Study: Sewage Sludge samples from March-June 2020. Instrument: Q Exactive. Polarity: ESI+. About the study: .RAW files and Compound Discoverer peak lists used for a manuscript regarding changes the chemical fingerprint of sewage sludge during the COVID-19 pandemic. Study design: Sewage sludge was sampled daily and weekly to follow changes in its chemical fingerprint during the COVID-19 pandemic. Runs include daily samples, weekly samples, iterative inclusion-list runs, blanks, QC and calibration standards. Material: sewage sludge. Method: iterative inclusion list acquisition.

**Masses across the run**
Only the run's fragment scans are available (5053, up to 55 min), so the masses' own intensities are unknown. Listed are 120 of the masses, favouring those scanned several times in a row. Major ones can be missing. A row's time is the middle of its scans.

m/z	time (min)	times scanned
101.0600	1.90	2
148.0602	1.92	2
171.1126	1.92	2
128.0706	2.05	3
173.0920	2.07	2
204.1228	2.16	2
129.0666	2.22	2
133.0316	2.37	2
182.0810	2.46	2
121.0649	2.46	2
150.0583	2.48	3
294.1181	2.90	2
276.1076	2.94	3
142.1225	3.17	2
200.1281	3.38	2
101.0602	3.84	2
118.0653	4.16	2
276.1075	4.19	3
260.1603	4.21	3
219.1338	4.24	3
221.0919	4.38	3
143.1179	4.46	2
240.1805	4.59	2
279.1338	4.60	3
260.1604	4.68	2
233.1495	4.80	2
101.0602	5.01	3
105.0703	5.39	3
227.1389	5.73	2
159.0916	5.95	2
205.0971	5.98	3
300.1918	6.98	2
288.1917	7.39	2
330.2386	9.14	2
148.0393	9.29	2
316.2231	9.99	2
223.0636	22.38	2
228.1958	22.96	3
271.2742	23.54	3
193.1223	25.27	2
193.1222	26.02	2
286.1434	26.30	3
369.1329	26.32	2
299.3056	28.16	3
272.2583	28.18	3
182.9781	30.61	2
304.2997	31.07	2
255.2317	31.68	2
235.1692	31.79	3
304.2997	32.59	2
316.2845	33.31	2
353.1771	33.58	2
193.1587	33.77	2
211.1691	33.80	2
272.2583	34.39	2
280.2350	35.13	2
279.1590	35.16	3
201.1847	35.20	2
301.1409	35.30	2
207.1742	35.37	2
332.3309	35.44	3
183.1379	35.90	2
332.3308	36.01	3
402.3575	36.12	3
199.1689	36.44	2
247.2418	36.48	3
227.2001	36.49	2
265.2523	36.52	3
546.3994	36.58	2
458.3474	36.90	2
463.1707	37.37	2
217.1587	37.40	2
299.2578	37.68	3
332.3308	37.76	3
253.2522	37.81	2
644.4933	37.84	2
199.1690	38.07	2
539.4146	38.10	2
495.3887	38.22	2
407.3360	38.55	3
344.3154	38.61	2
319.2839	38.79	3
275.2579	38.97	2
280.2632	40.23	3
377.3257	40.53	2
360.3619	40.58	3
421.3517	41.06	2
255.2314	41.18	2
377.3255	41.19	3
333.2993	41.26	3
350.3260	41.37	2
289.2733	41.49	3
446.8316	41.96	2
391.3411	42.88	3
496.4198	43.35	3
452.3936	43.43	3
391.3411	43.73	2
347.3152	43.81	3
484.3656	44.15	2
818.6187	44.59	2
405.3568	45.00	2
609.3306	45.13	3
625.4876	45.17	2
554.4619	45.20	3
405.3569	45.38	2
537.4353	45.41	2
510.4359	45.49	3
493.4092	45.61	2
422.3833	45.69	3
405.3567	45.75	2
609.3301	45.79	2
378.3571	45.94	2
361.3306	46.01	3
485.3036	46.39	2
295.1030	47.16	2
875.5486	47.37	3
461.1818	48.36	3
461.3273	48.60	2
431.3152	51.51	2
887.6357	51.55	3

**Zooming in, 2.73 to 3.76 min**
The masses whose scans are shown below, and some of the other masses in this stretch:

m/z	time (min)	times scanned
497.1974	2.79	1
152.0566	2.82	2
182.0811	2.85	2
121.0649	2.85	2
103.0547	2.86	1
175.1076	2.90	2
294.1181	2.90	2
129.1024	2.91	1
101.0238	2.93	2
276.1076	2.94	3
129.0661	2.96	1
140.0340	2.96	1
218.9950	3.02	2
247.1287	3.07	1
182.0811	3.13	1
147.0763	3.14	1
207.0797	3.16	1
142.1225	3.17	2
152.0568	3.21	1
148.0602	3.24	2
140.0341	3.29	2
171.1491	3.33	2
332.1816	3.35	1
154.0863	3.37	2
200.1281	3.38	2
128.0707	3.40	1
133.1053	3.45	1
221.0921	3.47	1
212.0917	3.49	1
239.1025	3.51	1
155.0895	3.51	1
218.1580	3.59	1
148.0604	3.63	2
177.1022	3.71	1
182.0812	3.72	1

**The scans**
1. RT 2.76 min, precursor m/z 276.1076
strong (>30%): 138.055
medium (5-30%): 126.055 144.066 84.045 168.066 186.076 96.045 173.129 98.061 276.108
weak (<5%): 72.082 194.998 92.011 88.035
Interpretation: Ion formula C11H18NO7+; adduct and structure open. (p = 1.00). Class: Organooxygen compounds.
Assigned peaks:
  72.082 C4H10N+
  84.045 C4H6NO+
  96.045 C5H6NO+
  98.061 C5H8NO+
  126.055 C6H8NO2+
  138.055 C7H8NO2+
  144.066 C6H10NO3+
  168.066 C8H10NO3+
  186.076 C8H12NO4+ (loss of C3H6O3)
  276.108 precursor

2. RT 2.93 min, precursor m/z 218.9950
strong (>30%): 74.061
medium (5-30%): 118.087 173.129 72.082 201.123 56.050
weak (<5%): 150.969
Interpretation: Reads as inorganic or metal-containing ion. A better scan would help confirm this. (p = 0.78)

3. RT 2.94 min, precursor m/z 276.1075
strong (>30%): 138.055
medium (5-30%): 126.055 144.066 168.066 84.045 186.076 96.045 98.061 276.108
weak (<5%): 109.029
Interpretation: Ion formula C11H18NO7+; adduct and structure open. (p = 1.00). Class: Organooxygen compounds.
Assigned peaks:
  84.045 C4H6NO+
  96.045 C5H6NO+
  98.061 C5H8NO+
  126.055 C6H8NO2+
  138.055 C7H8NO2+
  144.066 C6H10NO3+
  168.066 C8H10NO3+
  186.076 C8H12NO4+ (loss of C3H6O3)
  276.108 precursor

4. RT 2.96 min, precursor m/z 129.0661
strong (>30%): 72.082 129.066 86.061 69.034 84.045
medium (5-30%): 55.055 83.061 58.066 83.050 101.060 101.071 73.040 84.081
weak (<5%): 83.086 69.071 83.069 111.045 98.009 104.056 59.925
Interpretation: Ion formula C5H9N2O2+; adduct and structure open. (p = 0.99).
Assigned peaks:
  55.055 C4H7+ (loss of CH2N2O2)
  58.066 C3H8N+ (loss of C2HNO2)
  69.034 C4H5O+ (loss of CH4N2O)
  73.040 C2H5N2O+ (loss of C3H4O)
  83.061 C4H7N2+ (loss of CH2O2)
  84.045 C4H6NO+ (loss of CH3NO)
  86.061 C4H8NO+ (loss of HNCO)
  101.071 C4H9N2O+ (loss of CO)
  129.066 precursor

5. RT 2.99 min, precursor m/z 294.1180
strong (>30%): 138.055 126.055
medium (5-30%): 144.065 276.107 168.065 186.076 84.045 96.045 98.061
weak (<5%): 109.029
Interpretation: Putatively N-Acetylmuramic Acid (C11H19NO8, [M+H]+): CC(=O)NC1C(O)OC(CO)C(O)C1OC(C)C(=O)O. (Organic oxygen compounds > Organooxygen compounds).
Assigned peaks:
  84.045 C4H6NO+
  96.045 C5H6NO+
  98.061 C5H8NO+
  109.029 C6H5O2+
  126.055 C6H8NO2+
  138.055 C7H8NO2+
  144.065 C6H10NO3+
  168.065 C8H10NO3+
  186.076 C8H12NO4+

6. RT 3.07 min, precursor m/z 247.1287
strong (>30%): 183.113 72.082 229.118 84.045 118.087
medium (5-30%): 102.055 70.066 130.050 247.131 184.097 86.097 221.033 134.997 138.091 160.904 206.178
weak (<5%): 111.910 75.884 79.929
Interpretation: [M+H]+ of C10H18N2O5; a weak lead is H-glu-val-oh, CC(C)C(NC(=O)C(N)CCC(=O)O)C(=O)O or something close to it. (p = 0.65). Class: Carboxylic acids and derivatives.
Assigned peaks:
  70.066 C4H8N+
  72.082 C4H10N+
  84.045 C4H6NO+
  86.097 C5H12N+
  102.055 C4H8NO2+
  118.087 C5H12NO2+
  130.050 C5H8NO3+
  138.091 C8H12NO+
  183.113 C9H15N2O2+ (loss of CH2O2 + H2O)
  184.097 C9H14NO3+ (loss of CH5NO2)
  229.118 C10H17N2O4+ (loss of H2O)
  247.131 precursor

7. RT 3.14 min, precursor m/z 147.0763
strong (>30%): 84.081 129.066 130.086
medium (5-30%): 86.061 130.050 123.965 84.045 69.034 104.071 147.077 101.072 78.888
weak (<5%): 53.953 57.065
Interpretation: Ion C5H11N2O3+, likely [M+H]+ of C5H10N2O3; structure open.

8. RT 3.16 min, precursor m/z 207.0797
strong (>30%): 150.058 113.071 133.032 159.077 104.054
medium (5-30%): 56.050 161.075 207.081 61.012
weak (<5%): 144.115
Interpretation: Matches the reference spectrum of Glycyl-dl-methionine. Formula C7H14N2O3S, ion [M+H]+, structure C(=O)(CN)NC(CCSC)C(=O)O. Compound class: Organic acids and derivatives > Carboxylic acids and derivatives.
Assigned peaks:
  56.050 C3H6N+
  61.012 C2H5S+
  104.054 C4H10NS+
  113.071 C5H9N2O+ (loss of C2H6O2S)
  133.032 C5H9O2S+ (piece *C(CCSC)C(=O)O)
  150.058 C5H12NO2S+ (piece *NC(CCSC)C(=O)O)
  159.077 C6H11N2O3+ (loss of CH4S)
  161.075 C6H13N2OS+ (loss of CH2O2)
  207.081 precursor

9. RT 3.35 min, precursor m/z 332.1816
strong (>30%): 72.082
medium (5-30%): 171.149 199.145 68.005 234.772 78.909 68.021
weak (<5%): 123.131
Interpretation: Ion C14H26N3O6+, likely [M+H]+ of C14H25N3O6; structure open. (p = 0.97). Class: Polypeptides.
Assigned peaks:
  72.082 C4H10N+
  171.149 C9H19N2O+
  199.145 C10H19N2O2+
Possible structures for C14H25N3O6 [M+H]+ (probability):
  Val-Val-Asp, CC(C)C(N)C(=O)NC(C(=O)NC(CC(=O)O)C(=O)O)C(C)C (0.48)
  none of these (0.52)

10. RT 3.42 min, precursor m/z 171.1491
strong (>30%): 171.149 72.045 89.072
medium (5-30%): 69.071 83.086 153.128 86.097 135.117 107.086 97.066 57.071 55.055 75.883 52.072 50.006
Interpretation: [M+H]+ of C9H18N2O; best candidate, uncertain: 3-Cyclohexyl-1,1-dimethylurea, CN(C)C(=O)NC1CCCCC1. (p = 0.59).
Assigned peaks:
  55.055 C4H7+
  57.071 C4H9+
  69.071 C5H9+
  72.045 C3H6NO+ (loss of C6H13N)
  83.086 C6H11+ (loss of C3H8N2O)
  86.097 C5H12N+ (loss of C4H7NO)
  89.072 C3H9N2O+ (loss of C6H10)
  97.066 C6H9O+ (loss of C3H10N2)
  107.086 C8H11+
  171.149 precursor
Possible structures for C9H18N2O [M+H]+ (probability):
  3-Cyclohexyl-1,1-dimethylurea, CN(C)C(=O)NC1CCCCC1 (0.59)
  none of these (0.41)

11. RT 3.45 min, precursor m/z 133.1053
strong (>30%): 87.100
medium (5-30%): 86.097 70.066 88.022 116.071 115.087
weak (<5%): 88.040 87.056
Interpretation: Neutral losses: CH2O2 to 87.100.

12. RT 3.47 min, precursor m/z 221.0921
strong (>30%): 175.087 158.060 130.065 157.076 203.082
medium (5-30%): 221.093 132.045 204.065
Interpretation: Ion C11H13N2O3+, likely [M+H]+ of C11H12N2O3; structure open. (p = 0.96). Class: Indoles and derivatives.
Assigned peaks:
  130.065 C9H8N+ (loss of C2H5NO3)
  132.045 C8H6NO+ (loss of C3H7NO2)
  157.076 C10H9N2+ (loss of CH2O2 + H2O)
  158.060 C10H8NO+ (loss of CH5NO2)
  175.087 C10H11N2O+ (loss of CH2O2)
  203.082 C11H11N2O2+ (loss of H2O)
  221.093 precursor
Possible structures for C11H12N2O3 [M+H]+ (probability):
  Oxindolylalanine, NC(CC1C(=O)Nc2ccccc21)C(=O)O (0.57)
  O=C(O)C1CC2c3ccccc3NOC2N1 (0.04)
  2-(3-amino-2-oxo-3,4-dihydro-1H-quinolin-4-yl)acetic acid, NC1C(=O)Nc2ccccc2C1CC(=O)O (0.04)
  O=C(O)C1CC2(O)c3ccccc3NC2N1 (0.03)
  none of these (0.32)

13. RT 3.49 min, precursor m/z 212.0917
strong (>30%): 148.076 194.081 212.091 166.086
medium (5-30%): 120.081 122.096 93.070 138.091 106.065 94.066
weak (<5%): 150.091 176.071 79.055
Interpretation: Ion C10H14NO4+, likely [M+H]+ of C10H13NO4; structure open. (p = 0.96).
Assigned peaks:
  93.070 C7H9+
  94.066 C6H8N+
  106.065 C7H8N+
  120.081 C8H10N+ (loss of C2H4O4)
  122.096 C8H12N+ (loss of C2H2O4)
  138.091 C8H12NO+ (loss of C2H2O3)
  148.076 C9H10NO+ (loss of CH2O2 + H2O)
  166.086 C9H12NO2+ (loss of CH2O2)
  194.081 C10H12NO3+ (loss of H2O)
  212.091 precursor

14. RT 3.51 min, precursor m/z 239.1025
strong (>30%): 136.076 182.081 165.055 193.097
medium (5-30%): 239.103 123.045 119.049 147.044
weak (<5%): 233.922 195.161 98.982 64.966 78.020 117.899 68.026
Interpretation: Level 2: Gly-Tyr | C11H14N2O4 | [M+H]+ | NCC(O)=NC(Cc1ccc(O)cc1)C(=O)O. Belongs to Organic acids and derivatives > Carboxylic acids and derivatives.
Assigned peaks:
  119.049 C8H7O+
  123.045 C7H7O2+
  136.076 C8H10NO+ tyrosine immonium
  147.044 C9H7O2+ (loss of C2H8N2O2)
  165.055 C9H9O3+ (piece *C(Cc1ccc(O)cc1)C(=O)O)
  182.081 C9H12NO3+ (loss of C2H3NO)
  193.097 C10H13N2O2+ (loss of CH2O2)
  239.103 precursor

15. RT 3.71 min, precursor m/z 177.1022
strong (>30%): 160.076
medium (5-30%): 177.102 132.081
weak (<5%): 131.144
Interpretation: Ion C10H13N2O+, likely [M+H]+ of C10H12N2O; structure open. (p = 0.95).
Assigned peaks:
  132.081 C9H10N+ (loss of CH3NO)
  160.076 C10H10NO+ (loss of NH3)
  177.102 precursor
Possible structures for C10H12N2O [M+H]+ (probability):
  4-Hydroxytryptamine, NCCc1c[nH]c2cccc(O)c12 (0.26)
  none of these (0.74)

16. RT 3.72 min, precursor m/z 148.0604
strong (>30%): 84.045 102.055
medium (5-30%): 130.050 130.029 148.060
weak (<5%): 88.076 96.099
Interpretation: Ion formula C5H10NO4+; adduct and structure open. (p = 1.00). Class: Carboxylic acids and derivatives.
Assigned peaks:
  84.045 C4H6NO+ (loss of CH2O2 + H2O)
  102.055 C4H8NO2+ (loss of CH2O2)
  130.050 C5H8NO3+ (loss of H2O)
  148.060 precursor

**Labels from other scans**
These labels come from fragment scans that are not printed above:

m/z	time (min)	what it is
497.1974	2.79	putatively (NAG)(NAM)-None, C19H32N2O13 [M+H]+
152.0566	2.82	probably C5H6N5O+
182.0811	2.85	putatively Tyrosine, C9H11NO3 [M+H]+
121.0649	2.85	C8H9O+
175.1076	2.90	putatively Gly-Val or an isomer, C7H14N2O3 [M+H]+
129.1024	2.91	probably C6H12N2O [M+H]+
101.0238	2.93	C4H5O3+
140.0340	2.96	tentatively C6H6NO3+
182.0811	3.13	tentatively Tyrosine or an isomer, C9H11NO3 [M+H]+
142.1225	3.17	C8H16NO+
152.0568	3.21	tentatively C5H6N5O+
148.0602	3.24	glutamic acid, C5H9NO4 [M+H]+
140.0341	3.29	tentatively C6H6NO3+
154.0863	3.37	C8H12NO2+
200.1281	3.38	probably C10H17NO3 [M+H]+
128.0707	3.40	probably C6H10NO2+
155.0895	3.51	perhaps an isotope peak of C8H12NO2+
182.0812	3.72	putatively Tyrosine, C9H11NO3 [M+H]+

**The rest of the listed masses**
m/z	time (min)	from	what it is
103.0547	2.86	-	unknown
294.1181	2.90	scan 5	putatively N-Acetylmuramic Acid, C11H19NO8 [M+H]+
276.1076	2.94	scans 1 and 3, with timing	probably [M+H-H2O]+ of the molecule that gives 294.1181 (putatively N-Acetylmuramic Acid)
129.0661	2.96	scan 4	C5H9N2O2+
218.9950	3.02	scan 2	probably an inorganic or metal-containing ion
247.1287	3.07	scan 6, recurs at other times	tentatively H-glu-val-oh or an isomer, C10H18N2O5 [M+H]+ (perhaps background, or a peak's tail)
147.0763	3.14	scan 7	probably C5H10N2O3 [M+H]+
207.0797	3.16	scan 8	putatively Glycyl-dl-methionine, C7H14N2O3S [M+H]+
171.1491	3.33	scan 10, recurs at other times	tentatively 3-Cyclohexyl-1,1-dimethylurea, C9H18N2O [M+H]+ (perhaps background, or a peak's tail)
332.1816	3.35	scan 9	probably C14H25N3O6 [M+H]+
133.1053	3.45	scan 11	unknown
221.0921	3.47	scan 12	probably C11H12N2O3 [M+H]+
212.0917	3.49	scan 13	probably C10H13NO4 [M+H]+
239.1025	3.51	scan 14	putatively Gly-Tyr, C11H14N2O4 [M+H]+
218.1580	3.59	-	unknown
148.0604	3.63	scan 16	C5H10NO4+
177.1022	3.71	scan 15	probably C10H12N2O [M+H]+

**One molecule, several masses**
- At 2.90 min, 2 masses probably come from one molecule, putatively N-Acetylmuramic Acid (C11H19NO8): 294.1181 [M+H]+ and 276.1076 [M+H-H2O]+.